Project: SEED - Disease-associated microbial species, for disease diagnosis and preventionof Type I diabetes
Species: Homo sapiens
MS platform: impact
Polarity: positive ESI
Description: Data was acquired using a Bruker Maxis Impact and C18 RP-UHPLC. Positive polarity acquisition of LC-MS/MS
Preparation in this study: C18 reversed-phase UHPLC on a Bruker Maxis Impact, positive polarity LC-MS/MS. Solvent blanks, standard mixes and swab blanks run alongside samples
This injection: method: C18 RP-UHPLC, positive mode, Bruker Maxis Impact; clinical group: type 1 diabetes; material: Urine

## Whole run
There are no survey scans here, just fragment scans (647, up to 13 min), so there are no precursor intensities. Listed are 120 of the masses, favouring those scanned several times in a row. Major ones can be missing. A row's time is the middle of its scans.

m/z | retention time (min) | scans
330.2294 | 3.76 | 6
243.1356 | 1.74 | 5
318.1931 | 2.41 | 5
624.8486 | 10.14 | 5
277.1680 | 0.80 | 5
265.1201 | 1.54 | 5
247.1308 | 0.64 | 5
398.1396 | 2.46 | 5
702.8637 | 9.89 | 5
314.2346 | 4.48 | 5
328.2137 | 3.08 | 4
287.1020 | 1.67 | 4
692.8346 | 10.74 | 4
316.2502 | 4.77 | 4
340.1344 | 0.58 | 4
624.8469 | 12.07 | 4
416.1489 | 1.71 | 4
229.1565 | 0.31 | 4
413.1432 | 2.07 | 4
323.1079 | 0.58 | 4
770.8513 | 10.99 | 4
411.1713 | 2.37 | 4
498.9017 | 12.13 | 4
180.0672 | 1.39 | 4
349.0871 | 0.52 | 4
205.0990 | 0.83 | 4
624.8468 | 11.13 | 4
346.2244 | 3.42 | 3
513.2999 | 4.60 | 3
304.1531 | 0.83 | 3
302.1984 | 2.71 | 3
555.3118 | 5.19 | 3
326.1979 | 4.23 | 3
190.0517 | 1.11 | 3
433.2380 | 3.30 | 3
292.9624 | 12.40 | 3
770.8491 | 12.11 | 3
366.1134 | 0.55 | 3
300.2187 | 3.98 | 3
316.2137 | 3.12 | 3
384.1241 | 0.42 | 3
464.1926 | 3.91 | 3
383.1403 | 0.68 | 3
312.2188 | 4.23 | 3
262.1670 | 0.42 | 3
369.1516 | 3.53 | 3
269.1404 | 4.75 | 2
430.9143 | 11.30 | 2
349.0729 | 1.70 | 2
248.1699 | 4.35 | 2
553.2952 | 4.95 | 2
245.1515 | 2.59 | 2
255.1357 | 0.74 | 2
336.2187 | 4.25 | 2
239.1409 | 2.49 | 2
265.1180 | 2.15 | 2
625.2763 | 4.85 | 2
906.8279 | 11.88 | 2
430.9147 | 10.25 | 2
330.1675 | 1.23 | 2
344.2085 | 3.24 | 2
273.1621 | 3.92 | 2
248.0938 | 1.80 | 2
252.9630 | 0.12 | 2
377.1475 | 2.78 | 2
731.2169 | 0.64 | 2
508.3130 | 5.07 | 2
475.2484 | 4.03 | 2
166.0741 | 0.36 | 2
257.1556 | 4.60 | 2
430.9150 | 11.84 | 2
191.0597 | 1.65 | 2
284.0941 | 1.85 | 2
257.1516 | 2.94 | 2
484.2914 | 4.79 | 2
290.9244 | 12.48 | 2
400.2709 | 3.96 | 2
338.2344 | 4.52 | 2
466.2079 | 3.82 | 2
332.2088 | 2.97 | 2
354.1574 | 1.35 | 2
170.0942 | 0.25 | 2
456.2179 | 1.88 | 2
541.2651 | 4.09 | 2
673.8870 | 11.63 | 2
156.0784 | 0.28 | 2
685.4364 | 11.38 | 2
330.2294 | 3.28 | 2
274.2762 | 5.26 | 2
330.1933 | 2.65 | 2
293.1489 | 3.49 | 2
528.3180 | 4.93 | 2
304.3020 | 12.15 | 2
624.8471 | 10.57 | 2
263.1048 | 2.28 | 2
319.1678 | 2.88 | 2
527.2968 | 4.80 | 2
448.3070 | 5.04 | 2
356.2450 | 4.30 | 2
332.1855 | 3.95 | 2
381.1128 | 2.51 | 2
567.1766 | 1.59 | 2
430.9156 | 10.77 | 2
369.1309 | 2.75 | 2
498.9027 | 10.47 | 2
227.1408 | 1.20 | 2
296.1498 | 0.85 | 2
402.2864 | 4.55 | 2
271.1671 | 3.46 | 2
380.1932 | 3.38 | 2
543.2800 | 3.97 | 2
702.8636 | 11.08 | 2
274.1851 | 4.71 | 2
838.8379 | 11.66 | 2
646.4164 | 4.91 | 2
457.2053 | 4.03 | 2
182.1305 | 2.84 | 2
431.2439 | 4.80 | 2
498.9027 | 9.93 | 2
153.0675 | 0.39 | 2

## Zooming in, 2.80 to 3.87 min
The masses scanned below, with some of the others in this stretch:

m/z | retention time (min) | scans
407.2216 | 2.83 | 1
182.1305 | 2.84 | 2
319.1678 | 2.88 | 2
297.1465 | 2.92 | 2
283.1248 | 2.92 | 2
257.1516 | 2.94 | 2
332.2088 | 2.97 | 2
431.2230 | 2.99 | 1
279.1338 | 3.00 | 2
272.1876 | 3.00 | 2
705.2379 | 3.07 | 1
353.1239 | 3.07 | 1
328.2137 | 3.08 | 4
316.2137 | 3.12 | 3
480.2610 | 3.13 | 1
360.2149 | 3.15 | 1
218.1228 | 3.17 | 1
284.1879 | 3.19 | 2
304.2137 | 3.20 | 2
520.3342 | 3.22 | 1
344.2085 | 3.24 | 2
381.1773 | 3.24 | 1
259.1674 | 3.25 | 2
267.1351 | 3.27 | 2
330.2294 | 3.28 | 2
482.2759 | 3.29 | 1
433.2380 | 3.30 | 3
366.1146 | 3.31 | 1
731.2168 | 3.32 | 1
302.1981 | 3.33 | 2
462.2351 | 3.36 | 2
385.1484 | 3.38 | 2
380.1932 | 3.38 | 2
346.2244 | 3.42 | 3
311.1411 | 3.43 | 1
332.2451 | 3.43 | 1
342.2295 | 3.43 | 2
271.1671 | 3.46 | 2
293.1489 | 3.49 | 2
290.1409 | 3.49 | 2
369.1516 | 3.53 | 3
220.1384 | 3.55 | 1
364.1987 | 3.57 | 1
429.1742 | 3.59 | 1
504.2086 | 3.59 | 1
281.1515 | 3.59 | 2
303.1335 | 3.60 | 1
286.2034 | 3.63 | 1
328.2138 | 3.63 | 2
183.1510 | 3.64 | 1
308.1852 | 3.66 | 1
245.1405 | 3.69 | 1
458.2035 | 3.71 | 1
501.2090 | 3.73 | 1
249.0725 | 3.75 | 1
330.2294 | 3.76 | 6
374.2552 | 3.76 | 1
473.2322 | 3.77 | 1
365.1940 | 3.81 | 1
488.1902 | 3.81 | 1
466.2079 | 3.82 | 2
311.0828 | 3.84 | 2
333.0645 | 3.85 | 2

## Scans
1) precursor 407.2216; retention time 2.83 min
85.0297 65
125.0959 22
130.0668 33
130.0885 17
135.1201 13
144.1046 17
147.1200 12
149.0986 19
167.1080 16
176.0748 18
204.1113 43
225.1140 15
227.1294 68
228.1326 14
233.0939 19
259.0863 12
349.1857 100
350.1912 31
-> By mass alone: 130.0668 C9H8N+, 85.0297 C4H5O2+. Formula: undetermined. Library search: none.

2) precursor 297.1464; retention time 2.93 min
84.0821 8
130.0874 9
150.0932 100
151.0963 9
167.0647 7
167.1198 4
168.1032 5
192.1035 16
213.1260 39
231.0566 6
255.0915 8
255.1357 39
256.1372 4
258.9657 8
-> C14H21N2O5+; most likely C14H20N2O5 as [M+H]+. No structure assigned. Likely class: Carboxylic acids and derivatives.
Annotated peaks: 255.1357 C12H19N2O4+ | 213.1260 C10H17N2O3+ | 192.1035 C11H14NO2+ | 168.1032 C9H14NO2+ | 167.1198 C9H15N2O+ | 150.0932 C9H12NO+ | 130.0874 C6H12NO2+ | 84.0821 C5H10N+

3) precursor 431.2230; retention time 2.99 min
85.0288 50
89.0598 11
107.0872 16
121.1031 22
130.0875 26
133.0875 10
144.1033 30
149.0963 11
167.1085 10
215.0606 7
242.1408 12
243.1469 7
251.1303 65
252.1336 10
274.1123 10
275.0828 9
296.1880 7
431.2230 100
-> Best ion formula, uncertain: C20H35N2O6S+.
Annotated peaks: 431.2230 C20H35N2O6S+ precursor | 296.1880 C16H26NO4+ | 275.0828 C11H17NO5S+• | 274.1123 C12H20NO4S+ | 251.1303 C14H19O4+ | 242.1408 C12H20NO4+ | 167.1085 C10H15O2+ | 149.0963 C10H13O+ | 144.1033 C7H14NO2+ | 133.0875 C6H13O3+ | 130.0875 C6H12NO2+ | 121.1031 C9H13+ | 107.0872 C8H11+ | 89.0598 C4H9O2+ | 85.0288 C4H5O2+

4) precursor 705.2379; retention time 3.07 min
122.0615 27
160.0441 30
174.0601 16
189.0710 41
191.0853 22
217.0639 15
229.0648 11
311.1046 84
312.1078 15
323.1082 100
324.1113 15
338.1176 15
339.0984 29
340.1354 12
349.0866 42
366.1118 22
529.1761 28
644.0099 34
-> Tentatively CC1(C)SC(CNC(=O)C(NC(=O)C(NC(=O)C(N)c2ccc(O)cc2)C2NC(C(=O)O)C(C)(C)S2)c2ccc(O)cc2)NC1C(=O)O or a related isomer (C31H40N6O9S2, [M+H]+). Likely class: Carboxylic acids and derivatives.
Structure candidates for C31H40N6O9S2 [M+H]+, most likely first: CC1(C)SC(CNC(=O)C(NC(=O)C(NC(=O)C(N)c2ccc(O)cc2)C2NC(C(=O)O)C(C)(C)S2)c2ccc(O)cc2)NC1C(=O)O, p=39% | not listed, p=61%
Annotated peaks: 217.0639 C11H9N2O3+ | 174.0601 C7H12NO2S+ | 160.0441 C6H10NO2S+ | 122.0615 C7H8NO+

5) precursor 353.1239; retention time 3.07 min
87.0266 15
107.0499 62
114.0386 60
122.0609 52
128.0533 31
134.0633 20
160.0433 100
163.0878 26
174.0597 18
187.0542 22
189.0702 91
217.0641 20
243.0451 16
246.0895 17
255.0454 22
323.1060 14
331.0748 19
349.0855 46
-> Formula: undetermined. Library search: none.

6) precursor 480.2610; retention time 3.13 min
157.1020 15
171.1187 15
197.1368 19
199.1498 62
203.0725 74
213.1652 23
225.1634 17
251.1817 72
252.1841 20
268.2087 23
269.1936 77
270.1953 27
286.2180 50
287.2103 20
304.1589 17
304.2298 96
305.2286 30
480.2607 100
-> C25H38NO8+; most likely C25H37NO8 as [M+H]+. No structure assigned.
Annotated peaks: 480.2607 C25H38NO8+ precursor | 305.2286 C23H29+ | 304.2298 C19H30NO2+ | 304.1589 C17H22NO4+ | 286.2180 C19H28NO+ | 269.1936 C19H25O+ | 268.2087 C19H26N+ | 251.1817 C19H23+ | 213.1652 C16H21+ | 203.0725 C12H11O3+ | 199.1498 C15H19+ | 171.1187 C13H15+ | 157.1020 C12H13+

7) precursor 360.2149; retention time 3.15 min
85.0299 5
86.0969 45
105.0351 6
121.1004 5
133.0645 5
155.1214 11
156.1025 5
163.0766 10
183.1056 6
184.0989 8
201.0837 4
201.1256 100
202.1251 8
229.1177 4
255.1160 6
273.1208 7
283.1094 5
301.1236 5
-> C16H30N3O6+; most likely C16H29N3O6 as [M+H]+. No structure assigned.
Structure candidates for C16H29N3O6 [M+H]+, most likely first: Asp-Ile-Leu, CCC(C)C(NC(=O)C(N)CC(=O)O)C(=O)NC(CC(C)C)C(=O)O, p=14% | Ile-Asp-Ile, CCC(C)C(N)C(=O)NC(CC(=O)O)C(=O)NC(C(=O)O)C(C)CC, p=10% | Leu-Asp-Ile, CCC(C)C(NC(=O)C(CC(=O)O)NC(=O)C(N)CC(C)C)C(=O)O, p=10% | Leu-Asp-Leu, CC(C)CC(N)C(=O)NC(CC(=O)O)C(=O)NC(CC(C)C)C(=O)O, p=10% | Asp-Ile-Ile, CCC(C)C(NC(=O)C(NC(=O)C(N)CC(=O)O)C(C)CC)C(=O)O, p=10% | not listed, p=46%
Annotated peaks: 202.1251 C13H16NO+ | 201.1256 C9H17N2O3+ | 184.0989 C9H14NO3+ | 163.0766 C10H11O2+ | 156.1025 C8H14NO2+ | 105.0351 C7H5O+ | 86.0969 C5H12N+ | 85.0299 C4H5O2+

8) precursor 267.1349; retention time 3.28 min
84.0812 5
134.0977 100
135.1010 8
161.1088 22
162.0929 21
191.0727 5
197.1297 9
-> C13H19N2O4+; most likely C13H18N2O4 as [M+H]+. No structure assigned. A better scan would help confirm this.
Structure candidates for C13H18N2O4 [M+H]+, most likely first: CC(=O)NC(CCCCn1cccc1C=O)C(=O)O (in silico), p=16% | not listed, p=84%
Annotated peaks: 197.1297 C10H17N2O2+ | 191.0727 C11H11O3+ | 162.0929 C10H12NO+ | 161.1088 C10H13N2+ | 134.0977 C9H12N+ | 84.0812 C5H10N+

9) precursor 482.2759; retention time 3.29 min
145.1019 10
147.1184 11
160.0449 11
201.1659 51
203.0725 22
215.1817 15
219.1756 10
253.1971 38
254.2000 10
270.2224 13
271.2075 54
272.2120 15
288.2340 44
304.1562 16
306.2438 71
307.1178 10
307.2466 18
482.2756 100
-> C25H40NO8+; most likely C25H39NO8 as [M+H]+. No structure assigned. Likely class: Steroids and steroid derivatives.
Annotated peaks: 482.2756 C25H40NO8+ precursor | 306.2438 C19H32NO2+ | 304.1562 C17H22NO4+ | 288.2340 C19H30NO+ | 271.2075 C19H27O+ | 270.2224 C19H28N+ | 253.1971 C19H25+ | 219.1756 C15H23O+ | 215.1817 C16H23+ | 203.0725 C12H11O3+ | 201.1659 C15H21+ | 147.1184 C11H15+ | 145.1019 C11H13+

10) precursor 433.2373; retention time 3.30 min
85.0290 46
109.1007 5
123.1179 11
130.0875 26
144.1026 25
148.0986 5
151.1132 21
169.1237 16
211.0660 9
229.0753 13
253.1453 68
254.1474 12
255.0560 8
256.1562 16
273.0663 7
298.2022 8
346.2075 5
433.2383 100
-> Best ion formula, uncertain: C20H37N2O6S+.
Annotated peaks: 433.2383 C20H37N2O6S+ precursor | 346.2075 C17H32NO4S+ | 298.2022 C16H28NO4+ | 256.1562 C13H22NO4+ | 253.1453 C14H21O4+ | 229.0753 C7H17O6S+ | 211.0660 C7H15O5S+ | 169.1237 C10H17O2+ | 151.1132 C10H15O+ | 148.0986 C6H14NO3+ | 144.1026 C7H14NO2+ | 130.0875 C6H12NO2+ | 123.1179 C9H15+ | 85.0290 C4H5O2+

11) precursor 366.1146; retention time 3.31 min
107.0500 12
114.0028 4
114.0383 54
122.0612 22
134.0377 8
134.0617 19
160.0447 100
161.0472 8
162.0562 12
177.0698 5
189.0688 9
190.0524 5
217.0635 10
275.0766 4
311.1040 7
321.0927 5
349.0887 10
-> [M+H]+ of C16H19N3O5S; probably Amoxicillin, CC1(C)SC2C(NC(=O)C(N)c3ccc(O)cc3)C(=O)N2C1C(=O)O or a near isomer.
Structure candidates for C16H19N3O5S [M+H]+, most likely first: Amoxicillin, CC1(C)SC2C(NC(=O)C(N)c3ccc(O)cc3)C(=O)N2C1C(=O)O, p=39% | amoxicillin diketopiperazine, CC1(C)SC(C2NC(=O)C(c3ccc(O)cc3)NC2=O)NC1C(=O)O, p=6% | CC1(C)SC2(N)C(C(=O)C(N)c3ccc(O)cc3)C(=O)N2C1C(=O)O, p=6% | not listed, p=49%
Annotated peaks: 349.0887 C16H17N2O5S+ | 321.0927 C15H17N2O4S+ | 275.0766 C15H15O3S+ | 217.0635 C11H9N2O3+ | 190.0524 C10H8NO3+ | 189.0688 C10H9N2O2+ | 177.0698 C6H13N2O2S+ | 162.0562 C9H8NO2+ | 160.0447 C6H10NO2S+ | 134.0617 C8H8NO+ | 122.0612 C7H8NO+ | 114.0383 C5H8NS+ | 114.0028 C4H4NOS+ | 107.0500 C7H7O+

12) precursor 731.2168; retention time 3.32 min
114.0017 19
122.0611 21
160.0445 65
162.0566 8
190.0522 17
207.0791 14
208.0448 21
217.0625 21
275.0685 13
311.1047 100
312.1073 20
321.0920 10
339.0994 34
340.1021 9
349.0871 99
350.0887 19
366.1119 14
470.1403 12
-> Appears at about the same time as scan 11, and the two masses fit one molecule, C16H19N3O5S, as [M+H]+ there and [2M+H]+ here. From this scan alone: [M+H]+ of C32H38N6O10S2; probably CC1(C)SC(C(NC(=O)C(N)c2ccc(O)cc2)C(=O)NC(C(=O)NC2C(=O)N3C2SC(C)(C)C3C(=O)O)c2ccc(O)cc2)NC1C(=O)O or a near isomer. Likely class: Peptidomimetics.
Annotated peaks: 208.0448 C10H10NO2S+ | 207.0791 C10H11N2O3+ | 190.0522 C10H8NO3+ | 162.0566 C9H8NO2+ | 160.0445 C6H10NO2S+ | 122.0611 C7H8NO+ | 114.0017 C4H4NOS+

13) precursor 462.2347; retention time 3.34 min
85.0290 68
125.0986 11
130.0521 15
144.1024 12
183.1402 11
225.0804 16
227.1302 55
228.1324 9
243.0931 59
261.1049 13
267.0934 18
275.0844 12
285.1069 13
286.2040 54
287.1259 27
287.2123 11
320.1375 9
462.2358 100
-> Best ion formula, uncertain: C21H36NO10+. A better scan would help confirm this.
Annotated peaks: 462.2358 C21H36NO10+ precursor | 320.1375 C13H22NO8+ | 286.2040 C15H28NO4+ | 227.1302 C12H19O4+ | 225.0804 C14H11NO2+• | 183.1402 C11H19O2+ | 144.1024 C7H14NO2+ | 130.0521 C5H8NO3+ | 85.0290 C4H5O2+

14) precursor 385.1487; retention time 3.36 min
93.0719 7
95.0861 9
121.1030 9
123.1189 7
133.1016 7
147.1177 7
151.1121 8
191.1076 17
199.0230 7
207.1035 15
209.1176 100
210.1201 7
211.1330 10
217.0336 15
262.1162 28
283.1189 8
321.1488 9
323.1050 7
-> Best ion formula, uncertain: C16H26NaO9+. A better scan would help confirm this.
Annotated peaks: 217.0336 C6H10NaO7+ | 211.1330 C10H20NaO3+ | 209.1176 C10H18NaO3+ | 207.1035 C12H15O3+ | 199.0230 C6H8NaO6+ | 191.1076 C12H15O2+ | 151.1121 C10H15O+ | 147.1177 C11H15+ | 133.1016 C10H13+ | 123.1189 C9H15+ | 121.1030 C9H13+ | 95.0861 C7H11+

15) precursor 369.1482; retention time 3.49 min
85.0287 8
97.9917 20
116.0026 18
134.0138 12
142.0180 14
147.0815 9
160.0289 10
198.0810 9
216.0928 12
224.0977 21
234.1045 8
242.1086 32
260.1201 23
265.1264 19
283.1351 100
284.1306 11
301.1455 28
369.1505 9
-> By mass alone: 85.0287 C4H5O2+. Formula: undetermined. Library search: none.

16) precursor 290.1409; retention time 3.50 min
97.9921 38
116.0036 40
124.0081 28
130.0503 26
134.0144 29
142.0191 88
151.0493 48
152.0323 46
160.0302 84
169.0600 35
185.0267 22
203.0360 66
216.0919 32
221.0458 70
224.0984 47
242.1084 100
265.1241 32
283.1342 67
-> Formula: undetermined. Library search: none.

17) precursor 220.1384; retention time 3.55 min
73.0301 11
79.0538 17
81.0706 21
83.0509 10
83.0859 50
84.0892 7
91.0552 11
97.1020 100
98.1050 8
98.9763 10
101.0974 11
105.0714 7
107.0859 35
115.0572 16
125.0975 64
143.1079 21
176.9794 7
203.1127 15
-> Best ion formula, uncertain: C10H22NO2S+. This spectrum alone may not be enough to confirm it.
Annotated peaks: 203.1127 C10H19O2S+ | 143.1079 C8H15O2+ | 125.0975 C8H13O+ | 107.0859 C8H11+ | 105.0714 C8H9+ | 101.0974 C6H13O+ | 97.1020 C7H13+ | 91.0552 C7H7+ | 83.0859 C6H11+ | 83.0509 C5H7O+ | 81.0706 C6H9+ | 79.0538 C6H7+ | 73.0301 C3H5O2+

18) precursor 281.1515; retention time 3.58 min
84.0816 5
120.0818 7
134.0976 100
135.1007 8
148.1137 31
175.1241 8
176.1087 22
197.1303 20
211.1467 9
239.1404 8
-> C14H21N2O4+; most likely C14H20N2O4 as [M+H]+. No structure assigned.
Structure candidates for C14H20N2O4 [M+H]+, most likely first: CC(=O)NC(CCCCn1c(C)ccc1C=O)C(=O)O (in silico), p=17% | not listed, p=83%
Annotated peaks: 239.1404 C12H19N2O3+ | 211.1467 C11H19N2O2+ | 197.1303 C10H17N2O2+ | 176.1087 C11H14NO+ | 175.1241 C11H15N2+ | 148.1137 C10H14N+ | 134.0976 C9H12N+ | 120.0818 C8H10N+ | 84.0816 C5H10N+

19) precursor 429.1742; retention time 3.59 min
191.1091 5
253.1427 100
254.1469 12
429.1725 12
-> C18H30NaO10+; most likely C18H30O10 as [M+Na]+. No structure assigned. A better scan would help confirm this.
Annotated peaks: 429.1725 C18H30NaO10+ precursor | 253.1427 C12H22NaO4+ | 191.1091 C12H15O2+

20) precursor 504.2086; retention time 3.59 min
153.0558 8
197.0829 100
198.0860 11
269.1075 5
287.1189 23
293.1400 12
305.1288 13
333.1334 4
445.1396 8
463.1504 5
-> Best ion formula, uncertain: C22H34NO12+.
Annotated peaks: 445.1396 C19H25O12+ | 305.1288 C16H19NO5+• | 293.1400 C16H21O5+ | 197.0829 C10H13O4+ | 153.0558 C8H9O3+

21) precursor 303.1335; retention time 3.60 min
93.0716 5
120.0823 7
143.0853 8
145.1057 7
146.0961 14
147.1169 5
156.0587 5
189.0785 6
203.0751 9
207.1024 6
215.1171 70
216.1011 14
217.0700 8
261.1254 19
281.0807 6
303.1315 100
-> Elutes with scan 18, and the two masses fit one molecule, C14H20N2O4, as [M+H]+ there and [M+Na]+ here. That would make the ion C14H20N2NaO4+.
Annotated peaks: 303.1315 C14H20N2NaO4+ precursor | 261.1254 C14H17N2O3+ | 216.1011 C11H15NNaO2+ | 215.1171 C11H16N2NaO+ | 147.1169 C11H15+ | 146.0961 C8H13NNa+ | 120.0823 C8H10N+ | 93.0716 C7H9+

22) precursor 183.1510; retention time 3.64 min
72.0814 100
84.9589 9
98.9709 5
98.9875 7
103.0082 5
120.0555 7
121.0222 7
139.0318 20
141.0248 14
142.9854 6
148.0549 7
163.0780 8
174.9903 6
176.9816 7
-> Best ion formula, uncertain: C10H19N2O+. A better scan would help confirm this.
Annotated peaks: 72.0814 C4H10N+

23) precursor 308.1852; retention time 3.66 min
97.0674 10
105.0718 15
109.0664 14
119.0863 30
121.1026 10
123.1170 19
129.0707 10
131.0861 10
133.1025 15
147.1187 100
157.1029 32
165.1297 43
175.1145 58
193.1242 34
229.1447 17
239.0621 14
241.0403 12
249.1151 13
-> By mass alone: 165.1297 C11H17O+, 157.1029 C12H13+, 147.1187 C11H15+, 133.1025 C10H13+, 131.0861 C10H11+, 129.0707 C10H9+, 121.1026 C9H13+, 119.0863 C9H11+, 109.0664 C7H9O+, 105.0718 C8H9+. Formula: undetermined. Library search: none.

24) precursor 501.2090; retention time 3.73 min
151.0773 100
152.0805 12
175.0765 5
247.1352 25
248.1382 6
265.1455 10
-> C26H30FN2O7+; most likely C26H29FN2O7 as [M+H]+. No structure assigned. A better scan would help confirm this.
Annotated peaks: 175.0765 C11H11O2+

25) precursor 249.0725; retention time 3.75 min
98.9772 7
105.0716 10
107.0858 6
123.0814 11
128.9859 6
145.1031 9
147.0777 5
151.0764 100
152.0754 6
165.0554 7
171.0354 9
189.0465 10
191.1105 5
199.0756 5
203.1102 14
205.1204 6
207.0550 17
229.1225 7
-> By mass alone: 145.1031 C11H13+, 105.0716 C8H9+. Formula: undetermined. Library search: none.

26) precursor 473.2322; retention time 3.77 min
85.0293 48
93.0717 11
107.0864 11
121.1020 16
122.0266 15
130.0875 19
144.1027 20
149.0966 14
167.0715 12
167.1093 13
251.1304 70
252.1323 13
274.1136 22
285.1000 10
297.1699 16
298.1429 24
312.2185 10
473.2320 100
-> By mass alone: 167.1093 C10H15O2+, 121.1020 C9H13+, 107.0864 C8H11+, 93.0717 C7H9+, 85.0293 C4H5O2+. Formula: undetermined. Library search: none.

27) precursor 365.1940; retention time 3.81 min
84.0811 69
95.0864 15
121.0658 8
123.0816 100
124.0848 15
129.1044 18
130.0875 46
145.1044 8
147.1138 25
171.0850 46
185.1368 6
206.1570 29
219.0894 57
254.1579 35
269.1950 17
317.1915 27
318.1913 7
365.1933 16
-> C16H33N2O3S2+; most likely C16H32N2O3S2 as [M+H]+. No structure assigned. Likely class: Carboxylic acids and derivatives.
Structure candidates for C16H32N2O3S2 [M+H]+, most likely first: CSCCC(CCCCC(=O)NCCCCC(N)C(=O)O)SC (in silico), p=18% | not listed, p=82%
Annotated peaks: 365.1933 C16H33N2O3S2+ precursor | 317.1915 C15H29N2O3S+ | 269.1950 C16H29OS+ | 254.1579 C14H24NOS+ | 219.0894 C10H19OS2+ | 206.1570 C13H20NO+ | 185.1368 C11H21S+ | 171.0850 C9H15OS+ | 147.1138 C6H15N2O2+ | 130.0875 C6H12NO2+ | 129.1044 C6H13N2O+ | 123.0816 C8H11O+ | 121.0658 C8H9O+ | 95.0864 C7H11+ | 84.0811 C5H10N+

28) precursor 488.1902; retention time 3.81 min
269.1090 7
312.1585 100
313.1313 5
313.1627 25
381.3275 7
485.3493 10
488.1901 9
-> C23H31NNaO9+; most likely C23H31NO9 as [M+Na]+. No structure assigned. Another ion of the same compound would help confirm this.
Annotated peaks: 488.1901 C23H31NNaO9+ precursor | 313.1313 C15H21O7+ | 312.1585 C17H23NNaO3+

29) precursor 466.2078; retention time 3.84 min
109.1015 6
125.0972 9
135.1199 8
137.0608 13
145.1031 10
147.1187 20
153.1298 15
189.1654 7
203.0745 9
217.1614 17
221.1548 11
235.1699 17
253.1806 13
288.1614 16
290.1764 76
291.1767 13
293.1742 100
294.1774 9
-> Comes out with scan 28, and the two masses fit one molecule, C23H31NO9, as [M+Na]+ there and [M+H]+ here. That would make the ion C23H32NO9+.
Structure candidates for C23H31NO9 [M+H]+, most likely first: COc1cc(CCC=CC(=O)N2CCCCC2)ccc1OC1OC(C(=O)O)C(O)C(O)C1O (in silico), p=15% | not listed, p=85%
Annotated peaks: 291.1767 C21H23O+ | 290.1764 C17H24NO3+ | 288.1614 C17H22NO3+ | 253.1806 C15H25O3+ | 235.1699 C15H23O2+ | 221.1548 C14H21O2+ | 217.1614 C15H21O+ | 189.1654 C14H21+ | 153.1298 C10H17O+ | 147.1187 C11H15+ | 145.1031 C11H13+ | 137.0608 C8H9O2+ | 125.0972 C8H13O+ | 109.1015 C8H13+

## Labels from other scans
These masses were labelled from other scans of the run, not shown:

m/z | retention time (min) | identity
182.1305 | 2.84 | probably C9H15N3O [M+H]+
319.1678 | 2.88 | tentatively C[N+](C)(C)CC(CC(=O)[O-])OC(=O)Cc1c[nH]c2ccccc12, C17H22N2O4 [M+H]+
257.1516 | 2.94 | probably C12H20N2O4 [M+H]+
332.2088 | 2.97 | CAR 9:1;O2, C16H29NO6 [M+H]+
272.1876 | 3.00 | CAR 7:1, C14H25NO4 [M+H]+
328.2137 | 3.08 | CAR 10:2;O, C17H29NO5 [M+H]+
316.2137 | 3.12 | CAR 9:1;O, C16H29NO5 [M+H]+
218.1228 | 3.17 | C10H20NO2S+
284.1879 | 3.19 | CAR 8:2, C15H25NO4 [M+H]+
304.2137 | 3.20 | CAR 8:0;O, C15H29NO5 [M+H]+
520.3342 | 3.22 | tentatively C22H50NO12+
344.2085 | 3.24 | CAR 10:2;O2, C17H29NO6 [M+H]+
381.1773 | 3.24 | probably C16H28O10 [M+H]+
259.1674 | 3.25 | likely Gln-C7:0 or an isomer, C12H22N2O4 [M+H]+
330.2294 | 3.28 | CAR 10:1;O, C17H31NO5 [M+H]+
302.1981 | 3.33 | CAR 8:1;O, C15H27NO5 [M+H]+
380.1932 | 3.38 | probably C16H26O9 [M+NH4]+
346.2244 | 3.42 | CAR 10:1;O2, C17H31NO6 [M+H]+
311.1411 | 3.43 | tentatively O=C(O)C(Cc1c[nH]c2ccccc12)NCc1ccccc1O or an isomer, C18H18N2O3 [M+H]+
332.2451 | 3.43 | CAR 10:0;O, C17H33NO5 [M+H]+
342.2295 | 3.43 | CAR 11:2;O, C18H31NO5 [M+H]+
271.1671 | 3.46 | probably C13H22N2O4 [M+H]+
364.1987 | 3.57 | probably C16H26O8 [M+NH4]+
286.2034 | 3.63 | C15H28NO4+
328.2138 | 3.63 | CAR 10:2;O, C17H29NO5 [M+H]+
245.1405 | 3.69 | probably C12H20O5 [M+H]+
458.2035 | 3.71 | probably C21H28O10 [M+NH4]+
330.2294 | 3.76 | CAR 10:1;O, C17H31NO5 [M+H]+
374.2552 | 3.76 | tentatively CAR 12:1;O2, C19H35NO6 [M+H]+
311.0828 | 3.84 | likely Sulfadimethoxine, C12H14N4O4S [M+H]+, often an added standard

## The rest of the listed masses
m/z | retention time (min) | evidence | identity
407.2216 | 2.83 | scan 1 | not assigned
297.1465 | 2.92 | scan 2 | probably C14H20N2O5 [M+H]+
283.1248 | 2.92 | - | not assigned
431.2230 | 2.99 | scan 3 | tentatively C20H35N2O6S+
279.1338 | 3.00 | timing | probably [M+Na]+ of the molecule that gives 257.1516 (C12H20N2O4)
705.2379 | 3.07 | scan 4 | tentatively CC1(C)SC(CNC(=O)C(NC(=O)C(NC(=O)C(N)c2ccc(O)cc2)C2NC(C(=O)O)C(C)(C)S2)c2ccc(O)cc2)NC1C(=O)O or an isomer, C31H40N6O9S2 [M+H]+
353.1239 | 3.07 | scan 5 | not assigned
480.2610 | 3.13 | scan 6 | probably C25H37NO8 [M+H]+
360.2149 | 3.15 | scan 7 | probably C16H29N3O6 [M+H]+
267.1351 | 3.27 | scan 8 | probably C13H18N2O4 [M+H]+
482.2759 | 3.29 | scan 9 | probably C25H39NO8 [M+H]+
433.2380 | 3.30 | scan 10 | tentatively C20H37N2O6S+
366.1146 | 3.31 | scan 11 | likely Amoxicillin or an isomer, C16H19N3O5S [M+H]+
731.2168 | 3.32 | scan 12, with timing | likely CC1(C)SC(C(NC(=O)C(N)c2ccc(O)cc2)C(=O)NC(C(=O)NC2C(=O)N3C2SC(C)(C)C3C(=O)O)c2ccc(O)cc2)NC1C(=O)O or an isomer, C32H38N6O10S2 [M+H]+, though it may just be [2M+H]+ of the molecule that gives 366.1146 (likely Amoxicillin or an isomer)
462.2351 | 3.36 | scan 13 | tentatively C21H36NO10+
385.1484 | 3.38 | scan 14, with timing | probably [M+Na]+ of the molecule that gives 380.1932 (C16H26O9)
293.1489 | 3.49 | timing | probably [M+Na]+ of the molecule that gives 271.1671 (C13H22N2O4)
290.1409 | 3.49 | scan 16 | not assigned
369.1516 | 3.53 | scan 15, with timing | probably [M+Na]+ of the molecule that gives 364.1987 (C16H26O8)
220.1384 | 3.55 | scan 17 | tentatively C10H22NO2S+
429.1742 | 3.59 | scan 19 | probably C18H30O10 [M+Na]+
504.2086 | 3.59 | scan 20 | tentatively C22H34NO12+
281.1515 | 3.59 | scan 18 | probably C14H20N2O4 [M+H]+
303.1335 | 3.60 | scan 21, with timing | probably [M+Na]+ of the molecule that gives 281.1515 (C14H20N2O4)
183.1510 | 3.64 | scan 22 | tentatively C10H19N2O+
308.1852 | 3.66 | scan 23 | not assigned
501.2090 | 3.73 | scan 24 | probably C26H29FN2O7 [M+H]+
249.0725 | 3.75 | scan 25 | not assigned
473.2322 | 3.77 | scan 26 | not assigned
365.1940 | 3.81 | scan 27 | probably C16H32N2O3S2 [M+H]+
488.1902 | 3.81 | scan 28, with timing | probably [M+Na]+ of the molecule that gives 466.2079 (C23H31NO9)
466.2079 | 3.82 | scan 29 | probably C23H31NO9 [M+H]+
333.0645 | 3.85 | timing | probably [M+Na]+ of the molecule that gives 311.0828 (likely Sulfadimethoxine), often an added standard

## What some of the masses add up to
- At 2.94 min, 2 masses probably come from one molecule, C12H20N2O4: 257.1516 [M+H]+ and 279.1338 [M+Na]+.
- At 3.38 min, 2 masses probably come from one molecule, C16H26O9: 380.1932 [M+NH4]+ and 385.1484 [M+Na]+.
- At 3.46 min, 2 masses probably come from one molecule, C13H22N2O4: 271.1671 [M+H]+ and 293.1489 [M+Na]+.
- At 3.57 min, 2 masses probably come from one molecule, C16H26O8: 364.1987 [M+NH4]+ and 369.1516 [M+Na]+.
- At 3.59 min, 2 masses probably come from one molecule, C14H20N2O4: 281.1515 [M+H]+ and 303.1335 [M+Na]+.
- At 3.82 min, 2 masses probably come from one molecule, C23H31NO9: 466.2079 [M+H]+ and 488.1902 [M+Na]+.
- At 3.84 min, 2 masses probably come from one molecule, likely Sulfadimethoxine (C12H14N4O4S), often an added standard: 311.0828 [M+H]+ and 333.0645 [M+Na]+.